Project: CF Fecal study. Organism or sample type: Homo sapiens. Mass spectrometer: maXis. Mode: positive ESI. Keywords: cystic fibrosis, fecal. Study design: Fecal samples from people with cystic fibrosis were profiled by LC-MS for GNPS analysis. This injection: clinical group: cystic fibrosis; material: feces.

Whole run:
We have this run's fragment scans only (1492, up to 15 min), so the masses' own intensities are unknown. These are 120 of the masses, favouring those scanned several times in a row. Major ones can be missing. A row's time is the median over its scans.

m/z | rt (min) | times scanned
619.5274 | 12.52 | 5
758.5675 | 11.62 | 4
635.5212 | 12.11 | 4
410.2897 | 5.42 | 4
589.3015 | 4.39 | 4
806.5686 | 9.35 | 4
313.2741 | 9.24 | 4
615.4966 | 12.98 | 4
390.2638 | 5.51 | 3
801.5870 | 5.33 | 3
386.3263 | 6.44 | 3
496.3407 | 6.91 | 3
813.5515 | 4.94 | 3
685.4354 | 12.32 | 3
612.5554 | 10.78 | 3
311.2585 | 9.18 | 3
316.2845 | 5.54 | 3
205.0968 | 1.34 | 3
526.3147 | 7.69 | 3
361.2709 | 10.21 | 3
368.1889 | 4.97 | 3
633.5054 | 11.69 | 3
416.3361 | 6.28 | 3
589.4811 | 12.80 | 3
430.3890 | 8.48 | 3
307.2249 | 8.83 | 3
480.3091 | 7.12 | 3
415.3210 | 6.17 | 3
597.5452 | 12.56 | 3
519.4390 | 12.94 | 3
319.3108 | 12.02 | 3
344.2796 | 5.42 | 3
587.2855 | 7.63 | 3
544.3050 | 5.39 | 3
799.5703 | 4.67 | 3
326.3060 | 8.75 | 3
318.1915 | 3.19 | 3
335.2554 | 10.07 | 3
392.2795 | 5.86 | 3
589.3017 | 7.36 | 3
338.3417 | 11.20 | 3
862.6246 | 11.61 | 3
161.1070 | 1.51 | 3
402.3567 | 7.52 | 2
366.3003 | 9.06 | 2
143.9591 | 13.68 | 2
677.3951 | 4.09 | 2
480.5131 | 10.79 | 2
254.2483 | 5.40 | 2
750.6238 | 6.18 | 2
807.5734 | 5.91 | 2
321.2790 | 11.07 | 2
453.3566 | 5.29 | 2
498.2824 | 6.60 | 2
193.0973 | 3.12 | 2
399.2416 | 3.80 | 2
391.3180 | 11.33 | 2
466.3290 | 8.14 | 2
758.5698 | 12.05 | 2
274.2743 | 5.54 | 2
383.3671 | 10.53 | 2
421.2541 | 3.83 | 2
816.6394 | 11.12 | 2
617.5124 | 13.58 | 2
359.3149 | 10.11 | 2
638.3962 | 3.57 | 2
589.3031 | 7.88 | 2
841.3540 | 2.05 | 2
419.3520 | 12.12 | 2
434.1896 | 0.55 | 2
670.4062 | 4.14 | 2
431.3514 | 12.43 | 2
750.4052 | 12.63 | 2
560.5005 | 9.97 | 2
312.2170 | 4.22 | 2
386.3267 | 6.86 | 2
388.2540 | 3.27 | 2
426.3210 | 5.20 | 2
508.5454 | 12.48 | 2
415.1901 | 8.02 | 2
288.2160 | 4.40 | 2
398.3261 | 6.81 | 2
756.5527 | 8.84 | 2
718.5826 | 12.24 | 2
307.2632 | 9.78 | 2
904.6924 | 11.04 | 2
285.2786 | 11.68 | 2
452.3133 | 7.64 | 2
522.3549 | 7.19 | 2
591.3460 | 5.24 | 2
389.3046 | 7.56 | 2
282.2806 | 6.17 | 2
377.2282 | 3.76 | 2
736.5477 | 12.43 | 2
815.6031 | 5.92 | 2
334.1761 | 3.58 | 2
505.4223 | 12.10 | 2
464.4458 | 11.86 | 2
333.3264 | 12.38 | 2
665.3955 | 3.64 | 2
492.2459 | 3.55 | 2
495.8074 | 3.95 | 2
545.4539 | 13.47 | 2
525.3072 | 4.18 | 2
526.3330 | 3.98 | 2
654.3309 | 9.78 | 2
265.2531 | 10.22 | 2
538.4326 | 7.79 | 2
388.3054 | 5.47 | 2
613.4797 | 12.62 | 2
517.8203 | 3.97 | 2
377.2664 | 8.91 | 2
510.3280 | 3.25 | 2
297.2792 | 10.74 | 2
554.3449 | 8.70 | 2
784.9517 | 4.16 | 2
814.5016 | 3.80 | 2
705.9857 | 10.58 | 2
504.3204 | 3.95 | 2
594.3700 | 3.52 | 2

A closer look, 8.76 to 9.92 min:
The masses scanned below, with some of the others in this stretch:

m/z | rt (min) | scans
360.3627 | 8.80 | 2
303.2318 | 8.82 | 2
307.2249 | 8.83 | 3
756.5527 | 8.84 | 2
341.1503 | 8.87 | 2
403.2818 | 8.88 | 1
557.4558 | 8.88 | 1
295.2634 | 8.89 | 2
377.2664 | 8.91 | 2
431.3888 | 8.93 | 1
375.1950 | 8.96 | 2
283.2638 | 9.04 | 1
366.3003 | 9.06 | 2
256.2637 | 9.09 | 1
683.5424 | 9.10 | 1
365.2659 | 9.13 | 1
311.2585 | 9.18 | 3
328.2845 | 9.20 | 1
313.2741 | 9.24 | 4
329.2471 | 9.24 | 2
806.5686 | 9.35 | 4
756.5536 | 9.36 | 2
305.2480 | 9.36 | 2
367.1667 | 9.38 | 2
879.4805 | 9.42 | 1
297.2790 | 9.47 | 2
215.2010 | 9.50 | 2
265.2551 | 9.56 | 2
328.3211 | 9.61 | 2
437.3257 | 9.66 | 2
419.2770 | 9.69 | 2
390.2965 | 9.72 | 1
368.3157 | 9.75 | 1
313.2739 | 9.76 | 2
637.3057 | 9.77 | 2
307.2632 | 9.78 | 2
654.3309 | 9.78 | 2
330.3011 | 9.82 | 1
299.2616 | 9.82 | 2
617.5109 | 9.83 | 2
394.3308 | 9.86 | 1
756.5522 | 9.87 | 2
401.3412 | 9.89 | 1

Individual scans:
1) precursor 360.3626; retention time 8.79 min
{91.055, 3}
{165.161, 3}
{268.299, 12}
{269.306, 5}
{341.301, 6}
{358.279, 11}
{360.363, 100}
[M]+ of C25H46N; a weak lead is Cetalkonium, CCCCCCCCCCCCCCCC[N+](C)(C)Cc1ccccc1 or something close to it. Class: Benzene and substituted derivatives.
Peak assignments:
  360.363 precursor
  268.299 C18H38N+ (loss of C7H8)
  91.055 C7H7+

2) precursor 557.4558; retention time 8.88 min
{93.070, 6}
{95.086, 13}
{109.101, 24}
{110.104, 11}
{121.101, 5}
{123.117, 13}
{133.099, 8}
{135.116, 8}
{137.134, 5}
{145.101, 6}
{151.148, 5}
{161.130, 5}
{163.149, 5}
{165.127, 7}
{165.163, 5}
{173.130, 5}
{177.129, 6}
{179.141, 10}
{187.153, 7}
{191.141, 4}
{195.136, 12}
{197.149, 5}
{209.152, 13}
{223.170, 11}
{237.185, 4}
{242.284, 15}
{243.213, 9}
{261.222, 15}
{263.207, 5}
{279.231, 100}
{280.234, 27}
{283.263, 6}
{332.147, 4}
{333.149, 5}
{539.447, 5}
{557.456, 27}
Composition C36H61O4+; not identified further. Class: Fatty Acyls.
Peak assignments:
  557.456 precursor
  539.447 C36H59O3+ (loss of H2O)
  283.263 C18H35O2+
  279.231 C18H31O2+
  261.222 C18H29O+
  237.185 C15H25O2+
  223.170 C14H23O2+
  209.152 C13H21O2+
  195.136 C12H19O2+
  165.163 C12H21+
  165.127 C11H17O+
  163.149 C12H19+
  151.148 C11H19+
  145.101 C11H13+
  135.116 C10H15+
  123.117 C9H15+
  121.101 C9H13+
  109.101 C8H13+
  95.086 C7H11+
  93.070 C7H9+

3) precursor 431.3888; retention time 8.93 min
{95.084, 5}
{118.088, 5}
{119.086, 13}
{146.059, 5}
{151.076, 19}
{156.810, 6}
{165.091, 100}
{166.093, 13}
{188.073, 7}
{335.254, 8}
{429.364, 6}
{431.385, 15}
Likely alpha-Tocopherol, Cc1c(C)c2c(c(C)c1O)CCC(C)(CCCC(C)CCCC(C)CCCC(C)C)O2 or a close isomer (C29H50O2, [M+H]+). Class: Prenol lipids.
Ranked candidates for C29H50O2 [M+H]+:
  alpha-Tocopherol, Cc1c(C)c2c(c(C)c1O)CCC(C)(CCCC(C)CCCC(C)CCCC(C)C)O2 (0.20)
  none of these (0.80)
Peak assignments:
  431.385 precursor
  165.091 C10H13O2+
  151.076 C9H11O2+
  119.086 C9H11+
  95.084 C7H11+

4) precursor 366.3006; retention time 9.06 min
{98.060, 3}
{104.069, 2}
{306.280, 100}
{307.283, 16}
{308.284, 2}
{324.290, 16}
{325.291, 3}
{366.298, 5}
Likely formula C22H39NO3 ([M+H]+, ion C22H40NO3+). Class: Fatty Acyls.
Ranked candidates for C22H39NO3 [M+H]+:
  CCCCCC=CCC=CCCCCCCCC(=O)NCCOC(C)=O (in silico) (0.16)
  none of these (0.84)
Peak assignments:
  366.298 precursor
  324.290 C20H38NO2+ (loss of C2H2O)
  306.280 C20H36NO+ (loss of C2H4O2)

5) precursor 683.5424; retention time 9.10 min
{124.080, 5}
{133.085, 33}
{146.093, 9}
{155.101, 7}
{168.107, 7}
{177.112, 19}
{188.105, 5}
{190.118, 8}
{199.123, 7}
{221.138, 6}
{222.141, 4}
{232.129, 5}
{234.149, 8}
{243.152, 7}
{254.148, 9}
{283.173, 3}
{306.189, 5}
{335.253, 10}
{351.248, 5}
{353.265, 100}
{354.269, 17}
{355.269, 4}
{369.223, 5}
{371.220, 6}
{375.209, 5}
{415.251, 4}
Tentative composition C38H76NaO8+. A better scan would help confirm this.
Peak assignments:
  353.265 C19H38NaO4+
  351.248 C19H36NaO4+
  335.253 C19H36NaO3+

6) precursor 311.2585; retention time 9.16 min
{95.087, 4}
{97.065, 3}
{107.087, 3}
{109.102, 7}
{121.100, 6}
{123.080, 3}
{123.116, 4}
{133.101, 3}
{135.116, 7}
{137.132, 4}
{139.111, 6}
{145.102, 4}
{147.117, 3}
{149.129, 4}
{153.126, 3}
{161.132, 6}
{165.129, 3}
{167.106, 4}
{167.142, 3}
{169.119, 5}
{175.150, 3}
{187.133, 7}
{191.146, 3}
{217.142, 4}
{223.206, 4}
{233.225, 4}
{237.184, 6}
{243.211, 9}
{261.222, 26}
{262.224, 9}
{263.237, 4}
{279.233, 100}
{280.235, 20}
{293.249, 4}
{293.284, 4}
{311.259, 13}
Composition C19H35O3+; not identified further. Class: Fatty Acyls.
Peak assignments:
  311.259 precursor
  279.233 C18H31O2+ (loss of CH4O)
  261.222 C18H29O+
  243.211 C18H27+
  237.184 C15H25O2+ (loss of C4H10O)
  223.206 C15H27O+ (loss of C4H8O2)
  187.133 C10H19O3+ (loss of C9H16)
  167.106 C10H15O2+ (loss of C9H20O)
  161.132 C12H17+
  145.102 C11H13+
  139.111 C9H15O+ (loss of C10H20O2)
  137.132 C10H17+ (loss of C9H18O3)
  135.116 C10H15+ (loss of C9H20O3)
  123.116 C9H15+ (loss of C10H20O3)
  121.100 C9H13+ (loss of C10H22O3)
  109.102 C8H13+

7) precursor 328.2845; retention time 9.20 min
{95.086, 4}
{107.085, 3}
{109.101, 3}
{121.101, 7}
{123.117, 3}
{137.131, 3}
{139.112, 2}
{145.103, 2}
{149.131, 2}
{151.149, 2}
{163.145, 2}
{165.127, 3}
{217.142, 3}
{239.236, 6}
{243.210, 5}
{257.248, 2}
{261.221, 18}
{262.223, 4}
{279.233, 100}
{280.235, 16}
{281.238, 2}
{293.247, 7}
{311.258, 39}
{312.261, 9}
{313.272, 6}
Likely the lipid FA 18:2;O methyl ester (C19H34O3, [M+NH4]+).
Peak assignments:
  311.258 C19H35O3+ (loss of NH3)
  293.247 C19H33O2+ (loss of H2O + NH3)
  279.233 C18H31O2+
  261.221 C18H29O+
  243.210 C18H27+
  239.236 C16H31O+ (loss of C3H7NO2)
  121.101 C9H13+

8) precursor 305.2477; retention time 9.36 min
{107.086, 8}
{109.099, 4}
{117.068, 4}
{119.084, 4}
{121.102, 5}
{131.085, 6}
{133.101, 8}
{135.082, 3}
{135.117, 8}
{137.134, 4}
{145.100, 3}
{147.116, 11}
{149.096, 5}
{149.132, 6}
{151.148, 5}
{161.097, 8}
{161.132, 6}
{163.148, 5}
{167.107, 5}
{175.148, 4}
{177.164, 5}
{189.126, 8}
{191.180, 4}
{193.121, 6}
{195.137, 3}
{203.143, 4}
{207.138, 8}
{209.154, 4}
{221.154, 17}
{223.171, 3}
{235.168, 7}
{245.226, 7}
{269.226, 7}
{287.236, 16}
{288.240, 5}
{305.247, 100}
Level 3: C20H32O2 | [M+H]+ | FA 20:4 or isomer. Class: fatty acid.
Peak assignments:
  305.247 precursor
  287.236 C20H31O+ (loss of H2O)
  269.226 C20H29+ (loss of 2 H2O)
  245.226 C18H29+ (loss of C2H4O2)
  235.168 C15H23O2+ (loss of C5H10)
  223.171 C14H23O2+ (loss of C6H10)
  221.154 C14H21O2+ (loss of C6H12)
  207.138 C13H19O2+ (loss of C7H14)
  203.143 C14H19O+ (loss of C6H14O)
  193.121 C12H17O2+ (loss of C8H16)
  191.180 C14H23+ (loss of C6H10O2)
  189.126 C13H17O+ (loss of C7H16O)
  177.164 C13H21+ (loss of C7H12O2)
  175.148 C13H19+ (loss of C7H14O2)
  167.107 C10H15O2+ (loss of C10H18)
  163.148 C12H19+ (loss of C8H14O2)
  161.132 C12H17+ (loss of C8H16O2)
  161.097 C11H13O+ (loss of C9H20O)
  151.148 C11H19+ (loss of C9H14O2)
  149.132 C11H17+ (loss of C9H16O2)
  149.096 C10H13O+ (loss of C10H20O)
  147.116 C11H15+ (loss of C9H18O2)
  135.117 C10H15+ (loss of C10H18O2)
  133.101 C10H13+ (loss of C10H20O2)
  131.085 C10H11+ (loss of C10H22O2)
  121.102 C9H13+ (loss of C11H20O2)
  107.086 C8H11+ (loss of C12H22O2)

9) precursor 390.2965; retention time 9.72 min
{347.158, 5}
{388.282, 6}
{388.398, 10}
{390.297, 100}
Composition C22H41NNaO3+; not identified further. This ion alone may not settle the call.

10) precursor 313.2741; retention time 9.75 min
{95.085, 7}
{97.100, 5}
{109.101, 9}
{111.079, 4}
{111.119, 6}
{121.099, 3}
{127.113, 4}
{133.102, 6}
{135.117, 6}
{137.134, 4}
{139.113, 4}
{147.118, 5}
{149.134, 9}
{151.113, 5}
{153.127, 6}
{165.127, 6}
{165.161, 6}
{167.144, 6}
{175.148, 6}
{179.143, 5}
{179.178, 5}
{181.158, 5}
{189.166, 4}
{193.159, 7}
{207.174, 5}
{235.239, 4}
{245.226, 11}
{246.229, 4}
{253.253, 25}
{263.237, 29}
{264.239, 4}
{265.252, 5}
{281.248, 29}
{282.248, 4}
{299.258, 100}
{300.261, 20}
Likely formula C19H36O3 ([M+H]+, ion C19H37O3+). Class: Fatty Acyls.
Ranked candidates for C19H36O3 [M+H]+:
  Methyl 10-oxooctadecanoate, CCCCCCCCC(=O)CCCCCCCCC(=O)OC (0.44)
  none of these (0.56)
Peak assignments:
  299.258 C18H35O3+ (loss of CH2)
  281.248 C18H33O2+ (loss of CH4O)
  265.252 C18H33O+ (loss of CH4O2)
  263.237 C18H31O+
  253.253 C17H33O+ (loss of C2H4O2)
  245.226 C18H29+
  181.158 C12H21O+ (loss of C7H16O2)
  179.178 C13H23+ (loss of C6H14O3)
  167.144 C11H19O+ (loss of C8H18O2)
  165.127 C11H17O+
  153.127 C10H17O+ (loss of C9H20O2)
  135.117 C10H15+
  109.101 C8H13+
  97.100 C7H13+
  95.085 C7H11+

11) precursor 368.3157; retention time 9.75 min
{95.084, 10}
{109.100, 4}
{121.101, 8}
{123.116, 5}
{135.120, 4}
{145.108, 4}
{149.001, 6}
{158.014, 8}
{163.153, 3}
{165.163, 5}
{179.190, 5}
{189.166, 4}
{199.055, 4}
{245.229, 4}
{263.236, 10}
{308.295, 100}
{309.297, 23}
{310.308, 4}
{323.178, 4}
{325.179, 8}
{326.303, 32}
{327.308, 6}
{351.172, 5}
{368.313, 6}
Composition C22H42NO3+; not identified further.
Peak assignments:
  368.313 precursor
  326.303 C20H40NO2+ (loss of C2H2O)
  308.295 C20H38NO+ (loss of C2H4O2)
  263.236 C18H31O+ (loss of C4H11NO2)
  165.163 C12H21+
  123.116 C9H15+
  121.101 C9H13+
  95.084 C7H11+

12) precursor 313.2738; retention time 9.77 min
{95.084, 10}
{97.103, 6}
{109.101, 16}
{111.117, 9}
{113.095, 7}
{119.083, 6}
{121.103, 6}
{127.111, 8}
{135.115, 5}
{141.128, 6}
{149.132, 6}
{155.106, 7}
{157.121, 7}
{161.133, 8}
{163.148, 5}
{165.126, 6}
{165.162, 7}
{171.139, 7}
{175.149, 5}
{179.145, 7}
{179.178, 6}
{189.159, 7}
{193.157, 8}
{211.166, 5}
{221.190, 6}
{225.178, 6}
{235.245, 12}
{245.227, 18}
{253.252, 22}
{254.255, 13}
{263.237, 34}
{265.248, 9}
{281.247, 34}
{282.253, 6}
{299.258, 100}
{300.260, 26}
Likely formula C19H36O3 ([M+H]+, ion C19H37O3+). Class: Fatty Acyls.
Ranked candidates for C19H36O3 [M+H]+:
  Methyl 10-oxooctadecanoate, CCCCCCCCC(=O)CCCCCCCCC(=O)OC (0.44)
  none of these (0.56)
Peak assignments:
  299.258 C18H35O3+ (loss of CH2)
  281.247 C18H33O2+ (loss of CH4O)
  263.237 C18H31O+
  253.252 C17H33O+ (loss of C2H4O2)
  245.227 C18H29+
  171.139 C10H19O2+ (loss of C9H18O)
  163.148 C12H19+
  161.133 C12H17+
  157.121 C9H17O2+ (loss of C10H20O)
  155.106 C9H15O2+ (loss of C10H22O)
  149.132 C11H17+
  141.128 C9H17O+ (loss of C10H20O2)
  127.111 C8H15O+ (loss of C11H22O2)
  111.117 C8H15+
  109.101 C8H13+

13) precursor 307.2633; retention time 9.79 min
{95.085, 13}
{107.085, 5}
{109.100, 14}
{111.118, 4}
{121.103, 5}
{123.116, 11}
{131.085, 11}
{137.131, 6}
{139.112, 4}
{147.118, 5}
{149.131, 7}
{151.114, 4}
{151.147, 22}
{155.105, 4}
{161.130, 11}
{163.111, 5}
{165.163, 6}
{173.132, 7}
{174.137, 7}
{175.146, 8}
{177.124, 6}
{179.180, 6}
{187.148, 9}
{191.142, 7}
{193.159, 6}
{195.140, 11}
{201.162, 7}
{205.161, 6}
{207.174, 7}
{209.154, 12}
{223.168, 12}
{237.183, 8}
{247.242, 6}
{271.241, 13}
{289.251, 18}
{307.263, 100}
Composition C20H35O2+; not identified further.
Peak assignments:
  307.263 precursor
  289.251 C20H33O+ (loss of H2O)
  271.241 C20H31+ (loss of 2 H2O)
  247.242 C18H31+ (loss of C2H4O2)
  237.183 C15H25O2+ (loss of C5H10)
  223.168 C14H23O2+ (loss of C6H12)
  209.154 C13H21O2+ (loss of C7H14)
  207.174 C14H23O+ (loss of C6H12O)
  193.159 C13H21O+ (loss of C7H14O)
  191.142 C13H19O+ (loss of C7H16O)
  179.180 C13H23+ (loss of C7H12O2)
  165.163 C12H21+ (loss of C8H14O2)
  163.111 C11H15O+ (loss of C9H20O)
  155.105 C9H15O2+ (loss of C11H20)
  151.147 C11H19+ (loss of C9H16O2)
  149.131 C11H17+ (loss of C9H18O2)
  139.112 C9H15O+ (loss of C11H20O)
  131.085 C10H11+
  123.116 C9H15+ (loss of C11H20O2)
  111.118 C8H15+ (loss of C12H20O2)
  109.100 C8H13+ (loss of C12H22O2)
  107.085 C8H11+
  95.085 C7H11+

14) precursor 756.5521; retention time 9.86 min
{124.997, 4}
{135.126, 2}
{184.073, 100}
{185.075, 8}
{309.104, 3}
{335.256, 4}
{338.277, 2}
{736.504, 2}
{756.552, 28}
phosphatidylcholine; PC 34:3; C42H78NO8P; [M+H]+.
Peak assignments:
  756.552 precursor
  184.073 C5H15NO4P+

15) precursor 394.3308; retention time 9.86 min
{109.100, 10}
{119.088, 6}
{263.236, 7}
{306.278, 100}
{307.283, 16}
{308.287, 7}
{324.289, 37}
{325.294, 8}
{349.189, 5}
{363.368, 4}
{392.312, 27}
Composition C24H44NO3+; not identified further.
Peak assignments:
  324.289 C20H38NO2+ (loss of C4H6O)
  306.278 C20H36NO+ (loss of C4H8O2)
  263.236 C18H31O+ (loss of C6H13NO2)
  109.100 C8H13+

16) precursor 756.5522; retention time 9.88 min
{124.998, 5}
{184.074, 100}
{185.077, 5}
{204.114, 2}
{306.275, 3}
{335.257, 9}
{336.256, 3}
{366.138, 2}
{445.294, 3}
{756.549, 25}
phosphatidylcholine; PC 34:3; C42H78NO8P; [M+H]+.
Peak assignments:
  756.549 precursor
  335.257 C21H35O3+
  184.074 C5H15NO4P+

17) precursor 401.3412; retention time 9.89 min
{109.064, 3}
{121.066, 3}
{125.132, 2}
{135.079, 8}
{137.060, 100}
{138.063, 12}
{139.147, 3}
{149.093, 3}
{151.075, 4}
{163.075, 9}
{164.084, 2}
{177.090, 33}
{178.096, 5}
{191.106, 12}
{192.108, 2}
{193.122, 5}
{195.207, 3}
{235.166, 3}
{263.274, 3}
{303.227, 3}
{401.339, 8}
Composition C27H45O2+; not identified further. Class: Prenol lipids.
Peak assignments:
  401.339 precursor
  193.122 C12H17O2+
  191.106 C12H15O2+
  177.090 C11H13O2+
  163.075 C10H11O2+
  151.075 C9H11O2+
  137.060 C8H9O2+
  135.079 C9H11O+

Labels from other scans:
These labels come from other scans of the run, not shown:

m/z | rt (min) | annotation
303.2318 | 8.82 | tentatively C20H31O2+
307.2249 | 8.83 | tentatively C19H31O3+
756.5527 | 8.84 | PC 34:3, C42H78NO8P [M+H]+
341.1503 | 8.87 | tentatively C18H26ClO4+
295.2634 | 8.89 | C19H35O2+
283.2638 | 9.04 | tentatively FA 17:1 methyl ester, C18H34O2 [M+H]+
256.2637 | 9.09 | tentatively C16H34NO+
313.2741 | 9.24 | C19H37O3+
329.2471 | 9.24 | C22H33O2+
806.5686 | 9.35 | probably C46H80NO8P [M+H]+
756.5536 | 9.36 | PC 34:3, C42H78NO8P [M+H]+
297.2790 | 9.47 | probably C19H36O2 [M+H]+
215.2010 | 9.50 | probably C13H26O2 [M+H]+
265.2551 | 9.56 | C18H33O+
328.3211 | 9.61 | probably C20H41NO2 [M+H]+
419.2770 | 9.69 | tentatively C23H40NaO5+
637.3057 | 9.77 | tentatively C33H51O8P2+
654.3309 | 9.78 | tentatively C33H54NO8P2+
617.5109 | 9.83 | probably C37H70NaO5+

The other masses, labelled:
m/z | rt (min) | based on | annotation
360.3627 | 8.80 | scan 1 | tentatively Cetalkonium or an isomer, C25H46N [M]+, usually a lab contaminant
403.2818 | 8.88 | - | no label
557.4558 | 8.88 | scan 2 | C36H61O4+
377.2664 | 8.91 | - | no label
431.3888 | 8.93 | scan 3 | likely alpha-Tocopherol or an isomer, C29H50O2 [M+H]+
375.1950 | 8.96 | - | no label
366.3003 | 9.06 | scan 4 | probably C22H39NO3 [M+H]+
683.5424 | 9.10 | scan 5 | tentatively C38H76NaO8+
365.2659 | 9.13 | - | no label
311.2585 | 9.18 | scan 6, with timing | probably [M+H]+ of the molecule that gives 328.2845 (likely FA 18:2;O methyl ester)
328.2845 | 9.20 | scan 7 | likely FA 18:2;O methyl ester, C19H34O3 [M+NH4]+
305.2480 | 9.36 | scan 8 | tentatively FA 20:4 or an isomer, C20H32O2 [M+H]+
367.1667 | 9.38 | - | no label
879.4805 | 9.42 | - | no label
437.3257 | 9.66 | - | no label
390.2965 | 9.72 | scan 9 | probably C22H41NNaO3+
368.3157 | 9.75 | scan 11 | C22H42NO3+
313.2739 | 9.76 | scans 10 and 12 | probably C19H36O3 [M+H]+
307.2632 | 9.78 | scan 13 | C20H35O2+
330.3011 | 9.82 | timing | probably [M+NH4]+ of the molecule that gives 313.2739 (C19H36O3)
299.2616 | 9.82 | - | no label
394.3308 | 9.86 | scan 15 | C24H44NO3+
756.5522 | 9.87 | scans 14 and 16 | PC 34:3, C42H78NO8P [M+H]+
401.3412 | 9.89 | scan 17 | C27H45O2+

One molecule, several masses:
- At 9.20 min, 2 masses probably come from one molecule, likely FA 18:2;O methyl ester (C19H34O3): 328.2845 [M+NH4]+ and 311.2585 [M+H]+.
- At 9.76 min, 2 masses probably come from one molecule, C19H36O3: 313.2739 [M+H]+ and 330.3011 [M+NH4]+.